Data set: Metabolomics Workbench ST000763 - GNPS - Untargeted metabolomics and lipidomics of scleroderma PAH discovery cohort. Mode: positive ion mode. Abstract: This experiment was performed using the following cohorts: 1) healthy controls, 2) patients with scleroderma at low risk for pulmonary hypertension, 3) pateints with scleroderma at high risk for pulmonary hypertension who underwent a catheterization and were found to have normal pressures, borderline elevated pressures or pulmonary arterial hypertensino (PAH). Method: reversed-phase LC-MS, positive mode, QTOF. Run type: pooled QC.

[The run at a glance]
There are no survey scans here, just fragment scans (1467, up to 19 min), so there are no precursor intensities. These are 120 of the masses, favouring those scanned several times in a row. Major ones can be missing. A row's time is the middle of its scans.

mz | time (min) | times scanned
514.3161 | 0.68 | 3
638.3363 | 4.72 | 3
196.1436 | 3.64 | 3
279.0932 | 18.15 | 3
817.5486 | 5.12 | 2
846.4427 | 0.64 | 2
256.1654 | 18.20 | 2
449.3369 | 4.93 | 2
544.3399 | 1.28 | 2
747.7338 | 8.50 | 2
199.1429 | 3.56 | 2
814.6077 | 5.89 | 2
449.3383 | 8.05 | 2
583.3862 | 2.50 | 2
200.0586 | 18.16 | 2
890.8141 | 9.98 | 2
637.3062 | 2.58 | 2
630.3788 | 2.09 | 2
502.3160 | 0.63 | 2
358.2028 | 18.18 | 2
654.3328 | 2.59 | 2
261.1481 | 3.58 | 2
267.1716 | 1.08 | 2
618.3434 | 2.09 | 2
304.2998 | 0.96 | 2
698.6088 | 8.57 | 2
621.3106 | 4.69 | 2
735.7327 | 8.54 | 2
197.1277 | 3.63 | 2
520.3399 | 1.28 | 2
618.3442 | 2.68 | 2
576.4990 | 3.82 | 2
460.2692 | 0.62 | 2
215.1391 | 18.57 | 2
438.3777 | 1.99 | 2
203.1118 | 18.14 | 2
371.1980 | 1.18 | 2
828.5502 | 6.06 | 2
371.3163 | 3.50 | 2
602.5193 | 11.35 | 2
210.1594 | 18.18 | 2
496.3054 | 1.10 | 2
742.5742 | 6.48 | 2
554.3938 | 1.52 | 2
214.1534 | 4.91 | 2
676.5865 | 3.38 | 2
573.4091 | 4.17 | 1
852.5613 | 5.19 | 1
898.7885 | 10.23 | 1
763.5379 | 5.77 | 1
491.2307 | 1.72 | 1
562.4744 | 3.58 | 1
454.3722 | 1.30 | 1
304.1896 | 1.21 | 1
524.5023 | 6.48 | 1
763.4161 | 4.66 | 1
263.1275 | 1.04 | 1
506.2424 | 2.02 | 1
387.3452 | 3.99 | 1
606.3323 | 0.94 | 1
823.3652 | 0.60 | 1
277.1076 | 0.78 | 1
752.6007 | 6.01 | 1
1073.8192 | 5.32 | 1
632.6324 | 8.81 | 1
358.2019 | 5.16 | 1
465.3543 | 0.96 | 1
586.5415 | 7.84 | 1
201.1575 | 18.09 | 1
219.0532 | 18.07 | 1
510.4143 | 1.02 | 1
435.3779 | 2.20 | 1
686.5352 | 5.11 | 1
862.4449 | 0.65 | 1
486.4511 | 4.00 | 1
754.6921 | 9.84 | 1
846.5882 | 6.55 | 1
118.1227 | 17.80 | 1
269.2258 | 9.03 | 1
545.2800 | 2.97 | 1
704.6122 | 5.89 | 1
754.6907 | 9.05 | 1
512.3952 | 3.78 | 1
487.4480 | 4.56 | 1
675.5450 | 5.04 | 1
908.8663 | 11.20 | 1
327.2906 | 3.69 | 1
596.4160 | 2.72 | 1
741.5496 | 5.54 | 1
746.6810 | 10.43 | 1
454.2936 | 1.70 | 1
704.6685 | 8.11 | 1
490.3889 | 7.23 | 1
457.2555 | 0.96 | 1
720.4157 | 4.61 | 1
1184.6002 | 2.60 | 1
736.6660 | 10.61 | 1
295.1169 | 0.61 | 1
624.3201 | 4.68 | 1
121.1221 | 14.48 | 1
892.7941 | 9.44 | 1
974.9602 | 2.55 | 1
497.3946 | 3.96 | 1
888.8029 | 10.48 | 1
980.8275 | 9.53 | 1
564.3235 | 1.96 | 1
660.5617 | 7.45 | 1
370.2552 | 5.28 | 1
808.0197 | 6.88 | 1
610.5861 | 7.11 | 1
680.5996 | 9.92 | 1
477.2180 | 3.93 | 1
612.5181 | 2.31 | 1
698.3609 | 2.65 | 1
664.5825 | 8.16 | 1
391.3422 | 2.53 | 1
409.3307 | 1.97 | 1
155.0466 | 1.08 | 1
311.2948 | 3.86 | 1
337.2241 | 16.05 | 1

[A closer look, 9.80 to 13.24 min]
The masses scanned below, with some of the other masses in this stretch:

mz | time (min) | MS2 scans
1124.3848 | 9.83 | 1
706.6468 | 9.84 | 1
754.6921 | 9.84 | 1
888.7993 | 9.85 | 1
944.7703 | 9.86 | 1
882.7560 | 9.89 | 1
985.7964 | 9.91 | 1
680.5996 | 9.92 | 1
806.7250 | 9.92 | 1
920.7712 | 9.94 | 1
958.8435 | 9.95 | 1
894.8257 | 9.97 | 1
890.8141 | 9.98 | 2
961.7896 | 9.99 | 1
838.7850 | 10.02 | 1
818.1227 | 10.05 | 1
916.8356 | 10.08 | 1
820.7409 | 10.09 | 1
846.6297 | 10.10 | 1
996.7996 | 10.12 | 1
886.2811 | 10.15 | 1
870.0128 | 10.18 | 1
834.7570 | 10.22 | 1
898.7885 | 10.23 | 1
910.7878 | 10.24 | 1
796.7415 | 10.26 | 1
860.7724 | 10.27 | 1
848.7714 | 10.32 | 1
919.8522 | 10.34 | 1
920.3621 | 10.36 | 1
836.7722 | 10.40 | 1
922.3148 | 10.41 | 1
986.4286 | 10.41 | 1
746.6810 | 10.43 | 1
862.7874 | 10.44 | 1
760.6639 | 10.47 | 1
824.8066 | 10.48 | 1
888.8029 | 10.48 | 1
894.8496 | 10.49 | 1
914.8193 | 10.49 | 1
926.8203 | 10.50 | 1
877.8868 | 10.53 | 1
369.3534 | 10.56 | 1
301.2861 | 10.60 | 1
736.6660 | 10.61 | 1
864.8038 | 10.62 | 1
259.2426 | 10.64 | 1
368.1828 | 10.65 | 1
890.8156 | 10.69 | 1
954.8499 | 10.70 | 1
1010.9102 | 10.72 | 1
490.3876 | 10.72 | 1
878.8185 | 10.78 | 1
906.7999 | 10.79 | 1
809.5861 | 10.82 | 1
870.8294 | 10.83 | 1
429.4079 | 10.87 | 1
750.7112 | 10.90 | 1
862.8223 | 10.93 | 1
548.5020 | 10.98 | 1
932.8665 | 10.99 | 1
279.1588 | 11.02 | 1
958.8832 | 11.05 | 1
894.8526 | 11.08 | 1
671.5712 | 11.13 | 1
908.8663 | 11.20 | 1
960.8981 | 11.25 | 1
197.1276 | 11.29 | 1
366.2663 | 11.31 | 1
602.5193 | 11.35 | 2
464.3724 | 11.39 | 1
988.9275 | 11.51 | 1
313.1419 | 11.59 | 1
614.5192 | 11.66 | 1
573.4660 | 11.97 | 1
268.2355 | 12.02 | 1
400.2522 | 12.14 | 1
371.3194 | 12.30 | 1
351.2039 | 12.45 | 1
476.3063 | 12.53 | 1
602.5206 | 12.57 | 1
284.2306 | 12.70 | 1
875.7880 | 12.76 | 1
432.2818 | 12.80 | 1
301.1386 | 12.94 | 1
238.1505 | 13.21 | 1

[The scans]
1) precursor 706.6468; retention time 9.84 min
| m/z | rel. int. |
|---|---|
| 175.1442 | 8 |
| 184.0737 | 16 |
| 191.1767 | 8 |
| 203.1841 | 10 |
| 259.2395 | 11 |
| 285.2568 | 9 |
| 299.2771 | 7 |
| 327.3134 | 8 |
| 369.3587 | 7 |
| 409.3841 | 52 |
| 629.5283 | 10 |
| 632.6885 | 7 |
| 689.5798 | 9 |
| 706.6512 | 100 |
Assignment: No annotation.

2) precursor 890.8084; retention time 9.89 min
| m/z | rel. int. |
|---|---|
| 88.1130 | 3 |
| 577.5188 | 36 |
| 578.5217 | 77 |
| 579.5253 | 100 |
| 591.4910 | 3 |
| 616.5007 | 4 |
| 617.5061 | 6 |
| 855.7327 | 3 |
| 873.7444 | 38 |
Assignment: Composition C56H106NO6+; not identified further. What was isolated is the M+2 isotope of that ion. (p = 0.90)

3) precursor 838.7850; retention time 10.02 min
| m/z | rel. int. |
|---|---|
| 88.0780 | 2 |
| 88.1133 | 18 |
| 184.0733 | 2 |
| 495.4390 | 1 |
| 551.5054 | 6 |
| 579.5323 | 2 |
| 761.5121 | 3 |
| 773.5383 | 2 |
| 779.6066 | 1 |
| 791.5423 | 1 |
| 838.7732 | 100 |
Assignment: Ion formula probably C52H104NO6+. This scan alone may not settle the call.

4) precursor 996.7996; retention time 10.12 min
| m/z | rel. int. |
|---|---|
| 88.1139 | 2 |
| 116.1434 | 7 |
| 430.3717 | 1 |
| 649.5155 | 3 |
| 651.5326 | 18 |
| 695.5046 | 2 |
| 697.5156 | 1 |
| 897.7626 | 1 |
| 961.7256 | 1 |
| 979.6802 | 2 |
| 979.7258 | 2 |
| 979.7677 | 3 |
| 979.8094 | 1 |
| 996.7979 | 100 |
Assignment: Ion formula probably C65H106NO6+. (p = 0.89). Likely class: Glycerolipids.
Peak assignments: 649.5155 = C43H69O4+; 651.5326 = C43H71O4+; 695.5046 = C47H67O4+; 697.5156 = C47H69O4+; 996.7979 = C65H106NO6+ (precursor)

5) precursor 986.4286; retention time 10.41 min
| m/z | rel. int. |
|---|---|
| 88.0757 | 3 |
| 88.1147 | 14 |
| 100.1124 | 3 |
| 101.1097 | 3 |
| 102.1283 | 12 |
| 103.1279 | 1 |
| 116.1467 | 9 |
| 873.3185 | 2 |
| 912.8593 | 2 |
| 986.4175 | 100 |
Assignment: Fragments with one fitting formula: 102.1283 C6H16N+, 100.1124 C6H14N+, 88.0757 C4H10NO+.

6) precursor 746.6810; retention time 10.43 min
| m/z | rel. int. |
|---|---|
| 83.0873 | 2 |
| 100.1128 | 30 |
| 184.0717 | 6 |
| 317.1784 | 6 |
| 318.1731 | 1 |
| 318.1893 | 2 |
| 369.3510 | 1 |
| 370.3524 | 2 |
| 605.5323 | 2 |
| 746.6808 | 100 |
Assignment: Ion formula probably C51H88NO2+. (p = 0.79).
Peak assignments: 369.3510 = C27H45+; 605.5323 = C42H69O2+; 746.6808 = C51H88NO2+ (precursor)

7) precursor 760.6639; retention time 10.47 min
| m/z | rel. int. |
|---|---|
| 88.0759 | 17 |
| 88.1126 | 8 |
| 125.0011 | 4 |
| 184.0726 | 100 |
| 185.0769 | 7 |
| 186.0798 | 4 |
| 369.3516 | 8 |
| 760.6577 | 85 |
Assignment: Fragments with one fitting formula: 88.1126 C5H14N+, 88.0759 C4H10NO+.

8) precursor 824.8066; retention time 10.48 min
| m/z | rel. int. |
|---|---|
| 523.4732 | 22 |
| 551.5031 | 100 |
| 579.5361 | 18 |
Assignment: Ion formula probably C52H106NO5+. Much of the strong signal is not assigned to this ion.

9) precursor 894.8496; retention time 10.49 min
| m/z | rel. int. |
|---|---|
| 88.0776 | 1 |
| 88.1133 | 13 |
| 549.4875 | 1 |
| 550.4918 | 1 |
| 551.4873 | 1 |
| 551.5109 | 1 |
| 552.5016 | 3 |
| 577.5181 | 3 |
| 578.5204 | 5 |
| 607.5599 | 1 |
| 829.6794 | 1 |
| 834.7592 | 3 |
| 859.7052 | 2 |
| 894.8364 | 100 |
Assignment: Ion formula probably C56H112NO6+. This scan alone may not settle the call.

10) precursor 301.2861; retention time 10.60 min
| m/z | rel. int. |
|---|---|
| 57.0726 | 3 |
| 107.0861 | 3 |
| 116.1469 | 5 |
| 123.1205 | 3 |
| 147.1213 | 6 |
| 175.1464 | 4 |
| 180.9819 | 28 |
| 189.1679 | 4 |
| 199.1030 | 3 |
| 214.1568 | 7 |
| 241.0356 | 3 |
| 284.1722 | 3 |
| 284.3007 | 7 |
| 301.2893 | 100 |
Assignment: Not annotated.

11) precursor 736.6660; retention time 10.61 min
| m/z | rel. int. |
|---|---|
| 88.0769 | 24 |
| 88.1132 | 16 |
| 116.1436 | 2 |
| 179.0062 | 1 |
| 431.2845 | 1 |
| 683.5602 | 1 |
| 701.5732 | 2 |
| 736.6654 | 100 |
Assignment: Fragments with one fitting formula: 116.1436 C7H18N+, 88.1132 C5H14N+.

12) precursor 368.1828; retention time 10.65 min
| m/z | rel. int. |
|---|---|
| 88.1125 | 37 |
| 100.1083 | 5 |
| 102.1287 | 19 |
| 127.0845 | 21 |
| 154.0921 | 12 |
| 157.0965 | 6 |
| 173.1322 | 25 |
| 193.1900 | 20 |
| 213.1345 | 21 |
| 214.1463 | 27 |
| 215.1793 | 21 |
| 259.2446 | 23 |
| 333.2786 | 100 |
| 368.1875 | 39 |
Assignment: Fragments with one fitting formula: 173.1322 C13H17+, 102.1287 C6H16N+, 88.1125 C5H14N+.

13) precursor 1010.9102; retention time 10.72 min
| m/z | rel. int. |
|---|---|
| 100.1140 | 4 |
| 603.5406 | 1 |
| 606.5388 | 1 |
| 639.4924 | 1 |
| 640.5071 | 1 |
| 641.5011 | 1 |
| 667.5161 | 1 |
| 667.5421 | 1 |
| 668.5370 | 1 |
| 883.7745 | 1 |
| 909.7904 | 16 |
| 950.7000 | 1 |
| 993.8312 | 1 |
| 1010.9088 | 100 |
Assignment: Ion formula probably C65H120NO6+. This scan alone may not settle the call. (p = 0.71).
Peak assignments: 883.7745 = C57H103O6+; 909.7904 = C59H105O6+; 1010.9088 = C65H120NO6+ (precursor)

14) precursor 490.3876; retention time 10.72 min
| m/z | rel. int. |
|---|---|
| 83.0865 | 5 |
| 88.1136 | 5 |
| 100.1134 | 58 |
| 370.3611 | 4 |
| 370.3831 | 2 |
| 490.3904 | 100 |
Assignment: Composition C30H52NO4+; not identified further. This scan alone may not settle the call.

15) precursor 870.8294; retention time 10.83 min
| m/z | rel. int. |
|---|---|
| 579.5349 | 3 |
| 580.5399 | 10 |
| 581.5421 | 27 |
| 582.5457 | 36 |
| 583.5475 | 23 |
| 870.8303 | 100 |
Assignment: Ion formula probably C57H108NO4+. This ion alone may not settle the call. (p = 0.64).
Peak assignments: 579.5349 = C37H71O4+; 582.5457 = C36H72NO4+; 583.5475 = C40H71O2+; 870.8303 = C57H108NO4+ (precursor)

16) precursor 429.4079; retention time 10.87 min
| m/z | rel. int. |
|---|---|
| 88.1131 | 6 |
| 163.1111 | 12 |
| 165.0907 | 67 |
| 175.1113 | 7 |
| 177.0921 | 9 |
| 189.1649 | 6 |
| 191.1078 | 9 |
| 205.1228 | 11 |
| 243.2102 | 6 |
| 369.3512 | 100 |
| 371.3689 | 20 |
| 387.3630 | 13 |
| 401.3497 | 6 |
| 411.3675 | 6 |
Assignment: Ion formula probably C30H53O+. This scan alone may not settle the call. (p = 0.71).
Peak assignments: 163.1111 = C11H15O+; 175.1113 = C12H15O+; 189.1649 = C14H21+; 243.2102 = C18H27+; 369.3512 = C27H45+; 371.3689 = C27H47+; 387.3630 = C27H47O+

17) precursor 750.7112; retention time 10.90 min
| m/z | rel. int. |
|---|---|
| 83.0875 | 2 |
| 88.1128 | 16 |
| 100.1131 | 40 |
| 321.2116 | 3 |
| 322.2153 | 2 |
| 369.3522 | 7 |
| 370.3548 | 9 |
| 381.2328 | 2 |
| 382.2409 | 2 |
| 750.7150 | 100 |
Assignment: Fragments with one fitting formula: 100.1131 C6H14N+, 88.1128 C5H14N+.

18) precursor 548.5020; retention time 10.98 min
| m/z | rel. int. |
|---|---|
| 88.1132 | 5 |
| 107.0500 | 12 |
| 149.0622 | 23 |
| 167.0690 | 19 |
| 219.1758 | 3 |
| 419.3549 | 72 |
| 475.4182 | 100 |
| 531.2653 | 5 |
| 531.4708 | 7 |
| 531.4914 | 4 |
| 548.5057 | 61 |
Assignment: [M+NH4]+ of C35H62O3; probably Irganox 1076, CCCCCCCCCCCCCCCCCCOC(=O)CCc1cc(C(C)(C)C)c(O)c(C(C)(C)C)c1 or a near isomer. (p = 0.87). Likely class: Fatty Acyls.
Peak assignments: 107.0500 = C7H7O+; 419.3549 = C27H47O3+; 475.4182 = C31H55O3+; 548.5057 = C35H66NO3+ (precursor)
Chance of each structure for C35H62O3 [M+NH4]+: Irganox 1076, CCCCCCCCCCCCCCCCCCOC(=O)CCc1cc(C(C)(C)C)c(O)c(C(C)(C)C)c1: 45%; octadecyl 3-(2,3-ditert-butyl-4-hydroxyphenyl)propanoate, CCCCCCCCCCCCCCCCCCOC(=O)CCc1ccc(O)c(C(C)(C)C)c1C(C)(C)C: 3%; other: 52%

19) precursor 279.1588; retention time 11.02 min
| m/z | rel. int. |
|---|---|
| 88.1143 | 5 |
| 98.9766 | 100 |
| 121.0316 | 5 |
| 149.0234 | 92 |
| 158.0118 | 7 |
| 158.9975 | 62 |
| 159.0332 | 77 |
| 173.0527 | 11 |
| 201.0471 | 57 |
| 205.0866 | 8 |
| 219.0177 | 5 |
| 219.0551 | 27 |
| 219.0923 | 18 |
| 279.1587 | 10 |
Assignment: Likely calcium adduct ion: CaC10H27N2O4+. (p = 0.73)

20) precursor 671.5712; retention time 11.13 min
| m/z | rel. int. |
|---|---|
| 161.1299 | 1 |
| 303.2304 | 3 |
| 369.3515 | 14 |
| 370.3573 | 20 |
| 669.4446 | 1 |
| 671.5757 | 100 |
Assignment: A weak lead: CE 18:2, C45H76O2, [M+Na]+. (p = 0.54)

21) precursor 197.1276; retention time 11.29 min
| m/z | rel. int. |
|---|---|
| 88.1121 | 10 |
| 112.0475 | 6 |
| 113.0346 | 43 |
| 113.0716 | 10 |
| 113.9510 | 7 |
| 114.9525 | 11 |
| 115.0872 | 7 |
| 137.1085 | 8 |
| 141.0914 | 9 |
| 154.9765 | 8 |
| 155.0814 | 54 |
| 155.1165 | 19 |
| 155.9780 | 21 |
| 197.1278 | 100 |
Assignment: C10H17N2O2+; most likely C10H16N2O2 as [M+H]+. No structure assigned. This scan alone may not settle the call. (p = 0.75).
Peak assignments: 88.1121 = C5H14N+; 113.0346 = C4H5N2O2+; 113.0716 = C5H9N2O+; 115.0872 = C5H11N2O+; 137.1085 = C8H13N2+; 141.0914 = C8H13O2+; 155.0814 = C7H11N2O2+; 197.1278 = C10H17N2O2+ (precursor)

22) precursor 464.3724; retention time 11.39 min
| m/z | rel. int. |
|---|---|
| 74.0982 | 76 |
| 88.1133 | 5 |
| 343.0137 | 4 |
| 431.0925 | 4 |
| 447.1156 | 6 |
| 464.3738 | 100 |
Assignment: Ion formula probably C28H50NO4+. This scan alone may not settle the call.

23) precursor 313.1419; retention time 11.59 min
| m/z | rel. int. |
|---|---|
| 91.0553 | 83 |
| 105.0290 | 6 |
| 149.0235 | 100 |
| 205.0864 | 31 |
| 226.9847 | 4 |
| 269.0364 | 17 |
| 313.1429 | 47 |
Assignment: [M+H]+ of C19H20O4; probably Benzyl butyl phthalate, CCCCOC(=O)c1ccccc1C(=O)OCc1ccccc1 or a near isomer. (p = 0.80). Likely class: Benzene and substituted derivatives.
Peak assignments: 91.0553 = C7H7+; 149.0235 = C8H5O3+; 205.0864 = C12H13O3+; 313.1429 = C19H21O4+ (precursor)
Chance of each structure for C19H20O4 [M+H]+: Benzyl butyl phthalate, CCCCOC(=O)c1ccccc1C(=O)OCc1ccccc1: 44%; other: 56%

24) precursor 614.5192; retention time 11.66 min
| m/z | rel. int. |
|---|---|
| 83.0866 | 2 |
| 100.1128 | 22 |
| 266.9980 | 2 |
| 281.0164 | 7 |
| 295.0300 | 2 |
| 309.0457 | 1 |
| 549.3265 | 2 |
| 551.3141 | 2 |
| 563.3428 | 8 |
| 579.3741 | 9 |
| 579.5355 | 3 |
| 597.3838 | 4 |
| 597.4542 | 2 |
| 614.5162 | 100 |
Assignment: Fragments with one fitting formula: 100.1128 C6H14N+, 83.0866 C6H11+.

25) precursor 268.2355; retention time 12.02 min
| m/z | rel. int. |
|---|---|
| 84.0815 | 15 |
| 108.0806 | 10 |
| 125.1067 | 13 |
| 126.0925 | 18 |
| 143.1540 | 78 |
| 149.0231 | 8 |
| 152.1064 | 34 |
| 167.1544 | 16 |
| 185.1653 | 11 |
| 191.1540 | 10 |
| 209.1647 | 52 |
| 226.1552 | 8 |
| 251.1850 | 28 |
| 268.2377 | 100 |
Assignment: Fragments with one fitting formula: 143.1540 C8H19N2+.

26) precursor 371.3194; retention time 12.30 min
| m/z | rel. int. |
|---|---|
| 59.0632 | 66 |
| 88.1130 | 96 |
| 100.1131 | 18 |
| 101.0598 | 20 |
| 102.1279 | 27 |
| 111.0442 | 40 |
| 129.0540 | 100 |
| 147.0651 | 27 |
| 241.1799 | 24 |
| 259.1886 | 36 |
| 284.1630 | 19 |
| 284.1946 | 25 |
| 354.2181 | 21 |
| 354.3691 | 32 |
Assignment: C22H43O4+; most likely C22H42O4 as [M+H]+. No structure assigned.

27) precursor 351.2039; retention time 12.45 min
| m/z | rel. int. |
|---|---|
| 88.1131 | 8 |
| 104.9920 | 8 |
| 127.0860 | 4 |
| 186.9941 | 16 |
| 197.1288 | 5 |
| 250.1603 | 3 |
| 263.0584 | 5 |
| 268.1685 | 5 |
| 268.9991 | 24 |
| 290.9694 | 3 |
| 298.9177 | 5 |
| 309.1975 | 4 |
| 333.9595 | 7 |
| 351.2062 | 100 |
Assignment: Fragments with one fitting formula: 88.1131 C5H14N+.

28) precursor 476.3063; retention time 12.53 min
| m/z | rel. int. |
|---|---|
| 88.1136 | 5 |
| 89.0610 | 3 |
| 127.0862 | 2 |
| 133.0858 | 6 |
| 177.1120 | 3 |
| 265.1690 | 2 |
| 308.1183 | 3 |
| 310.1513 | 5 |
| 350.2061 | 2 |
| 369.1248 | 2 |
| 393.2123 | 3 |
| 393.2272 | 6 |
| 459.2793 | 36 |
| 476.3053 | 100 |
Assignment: Mass differences fit NH3 to 459.2793.

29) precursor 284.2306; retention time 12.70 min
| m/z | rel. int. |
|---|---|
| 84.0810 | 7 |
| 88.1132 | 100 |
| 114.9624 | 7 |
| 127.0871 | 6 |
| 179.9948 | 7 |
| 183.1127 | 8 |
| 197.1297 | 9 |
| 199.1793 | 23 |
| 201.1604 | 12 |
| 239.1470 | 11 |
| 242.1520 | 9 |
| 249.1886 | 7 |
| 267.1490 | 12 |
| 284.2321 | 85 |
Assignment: Fragments with one fitting formula: 88.1132 C5H14N+, 84.0810 C5H10N+.

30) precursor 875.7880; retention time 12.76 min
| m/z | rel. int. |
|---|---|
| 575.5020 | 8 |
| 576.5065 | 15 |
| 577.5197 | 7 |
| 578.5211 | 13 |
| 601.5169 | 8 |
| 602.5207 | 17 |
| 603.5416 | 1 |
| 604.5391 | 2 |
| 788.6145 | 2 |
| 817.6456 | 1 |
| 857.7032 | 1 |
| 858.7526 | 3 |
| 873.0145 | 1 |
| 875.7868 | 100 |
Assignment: Ion formula probably C55H104NO6+. What was isolated is the M+1 isotope of that ion.

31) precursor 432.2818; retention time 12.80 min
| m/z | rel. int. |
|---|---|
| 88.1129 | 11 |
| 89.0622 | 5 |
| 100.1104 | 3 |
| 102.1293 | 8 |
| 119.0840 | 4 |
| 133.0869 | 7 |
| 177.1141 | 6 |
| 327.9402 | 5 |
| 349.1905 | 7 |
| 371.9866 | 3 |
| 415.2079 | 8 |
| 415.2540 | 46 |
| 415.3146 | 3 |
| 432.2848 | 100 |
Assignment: Mass differences fit NH3 to 415.2540. Fragments with one fitting formula: 133.0869 C6H13O3+, 88.1129 C5H14N+.

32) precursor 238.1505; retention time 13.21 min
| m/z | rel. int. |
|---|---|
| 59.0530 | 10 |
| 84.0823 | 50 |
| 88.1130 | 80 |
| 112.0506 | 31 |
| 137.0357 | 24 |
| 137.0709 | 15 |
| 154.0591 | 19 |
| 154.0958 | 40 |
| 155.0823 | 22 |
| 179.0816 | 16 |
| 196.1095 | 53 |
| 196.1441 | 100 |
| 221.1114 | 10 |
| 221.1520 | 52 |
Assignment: No annotation.

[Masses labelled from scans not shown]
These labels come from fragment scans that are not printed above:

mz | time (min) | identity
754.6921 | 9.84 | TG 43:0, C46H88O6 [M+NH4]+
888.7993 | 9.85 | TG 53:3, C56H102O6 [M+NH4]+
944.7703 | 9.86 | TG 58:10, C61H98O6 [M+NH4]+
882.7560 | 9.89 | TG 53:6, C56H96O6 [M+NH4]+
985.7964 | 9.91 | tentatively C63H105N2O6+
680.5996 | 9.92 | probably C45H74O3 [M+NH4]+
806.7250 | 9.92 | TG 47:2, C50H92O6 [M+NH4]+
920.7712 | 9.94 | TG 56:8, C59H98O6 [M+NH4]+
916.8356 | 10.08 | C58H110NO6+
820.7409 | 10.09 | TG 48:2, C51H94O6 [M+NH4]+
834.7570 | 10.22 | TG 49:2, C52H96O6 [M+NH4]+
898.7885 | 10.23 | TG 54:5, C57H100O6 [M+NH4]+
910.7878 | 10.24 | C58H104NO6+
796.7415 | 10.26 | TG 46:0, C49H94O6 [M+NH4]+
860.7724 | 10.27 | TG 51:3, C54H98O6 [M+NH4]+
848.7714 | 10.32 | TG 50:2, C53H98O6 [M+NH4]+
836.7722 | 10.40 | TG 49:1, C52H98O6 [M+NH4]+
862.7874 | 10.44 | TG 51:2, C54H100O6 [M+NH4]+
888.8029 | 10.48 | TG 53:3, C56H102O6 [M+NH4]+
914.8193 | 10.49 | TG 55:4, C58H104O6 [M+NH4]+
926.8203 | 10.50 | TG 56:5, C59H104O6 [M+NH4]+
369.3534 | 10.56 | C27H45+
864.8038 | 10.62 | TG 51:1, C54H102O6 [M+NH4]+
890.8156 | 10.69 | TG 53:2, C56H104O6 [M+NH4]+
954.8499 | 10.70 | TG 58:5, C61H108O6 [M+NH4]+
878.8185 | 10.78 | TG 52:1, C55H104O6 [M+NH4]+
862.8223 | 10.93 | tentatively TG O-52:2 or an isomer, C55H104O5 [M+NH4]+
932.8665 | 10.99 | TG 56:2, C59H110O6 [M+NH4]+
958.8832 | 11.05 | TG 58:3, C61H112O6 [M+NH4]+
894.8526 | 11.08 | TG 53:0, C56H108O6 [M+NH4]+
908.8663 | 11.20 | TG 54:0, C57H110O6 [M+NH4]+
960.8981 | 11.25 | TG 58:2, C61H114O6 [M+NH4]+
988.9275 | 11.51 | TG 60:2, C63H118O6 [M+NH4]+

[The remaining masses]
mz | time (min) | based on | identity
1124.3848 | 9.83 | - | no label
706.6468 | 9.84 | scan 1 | no label
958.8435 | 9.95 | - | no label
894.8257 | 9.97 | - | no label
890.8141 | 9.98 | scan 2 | perhaps an isotope peak of C56H106NO6+
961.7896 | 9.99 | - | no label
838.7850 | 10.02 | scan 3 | tentatively C52H104NO6+
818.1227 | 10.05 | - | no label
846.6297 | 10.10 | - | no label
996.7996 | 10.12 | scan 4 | tentatively C65H106NO6+
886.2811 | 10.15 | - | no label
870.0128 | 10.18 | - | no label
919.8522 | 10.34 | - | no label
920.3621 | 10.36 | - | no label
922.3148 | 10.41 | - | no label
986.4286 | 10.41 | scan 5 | no label
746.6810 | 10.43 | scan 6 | tentatively C51H88NO2+
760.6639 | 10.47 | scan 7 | no label
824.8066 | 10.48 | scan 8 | tentatively C52H106NO5+ (the spectrum may be mixed)
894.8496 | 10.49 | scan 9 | tentatively C56H112NO6+
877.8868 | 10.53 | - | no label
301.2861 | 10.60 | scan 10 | no label
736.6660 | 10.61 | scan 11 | no label
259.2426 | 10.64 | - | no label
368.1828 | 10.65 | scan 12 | no label
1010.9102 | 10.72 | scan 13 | tentatively C65H120NO6+
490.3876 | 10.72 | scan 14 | probably C30H52NO4+
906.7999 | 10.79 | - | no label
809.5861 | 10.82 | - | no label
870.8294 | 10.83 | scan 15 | tentatively C57H108NO4+
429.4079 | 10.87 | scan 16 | tentatively C30H53O+
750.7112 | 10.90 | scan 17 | no label
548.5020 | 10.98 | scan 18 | likely Irganox 1076 or an isomer, C35H62O3 [M+NH4]+, usually a lab contaminant
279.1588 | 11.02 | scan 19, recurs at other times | probably a calcium adduct ion (perhaps background, or a peak's tail)
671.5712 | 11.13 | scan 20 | tentatively CE 18:2, C45H76O2 [M+Na]+
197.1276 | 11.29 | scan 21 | probably C10H16N2O2 [M+H]+
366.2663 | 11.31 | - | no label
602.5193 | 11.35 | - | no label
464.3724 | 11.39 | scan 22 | tentatively C28H50NO4+
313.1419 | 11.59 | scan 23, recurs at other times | likely Benzyl butyl phthalate or an isomer, C19H20O4 [M+H]+, usually a lab contaminant (perhaps background, or a peak's tail)
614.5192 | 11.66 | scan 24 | no label
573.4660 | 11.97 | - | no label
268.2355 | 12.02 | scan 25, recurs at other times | no label (perhaps background, or a peak's tail)
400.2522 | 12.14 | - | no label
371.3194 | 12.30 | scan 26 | probably C22H42O4 [M+H]+
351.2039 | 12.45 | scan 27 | no label
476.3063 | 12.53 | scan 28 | no label
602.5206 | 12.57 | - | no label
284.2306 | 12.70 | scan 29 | no label
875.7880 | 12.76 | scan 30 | perhaps an isotope peak of C55H104NO6+
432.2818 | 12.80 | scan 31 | no label
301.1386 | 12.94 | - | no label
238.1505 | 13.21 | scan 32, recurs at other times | no label (perhaps background, or a peak's tail)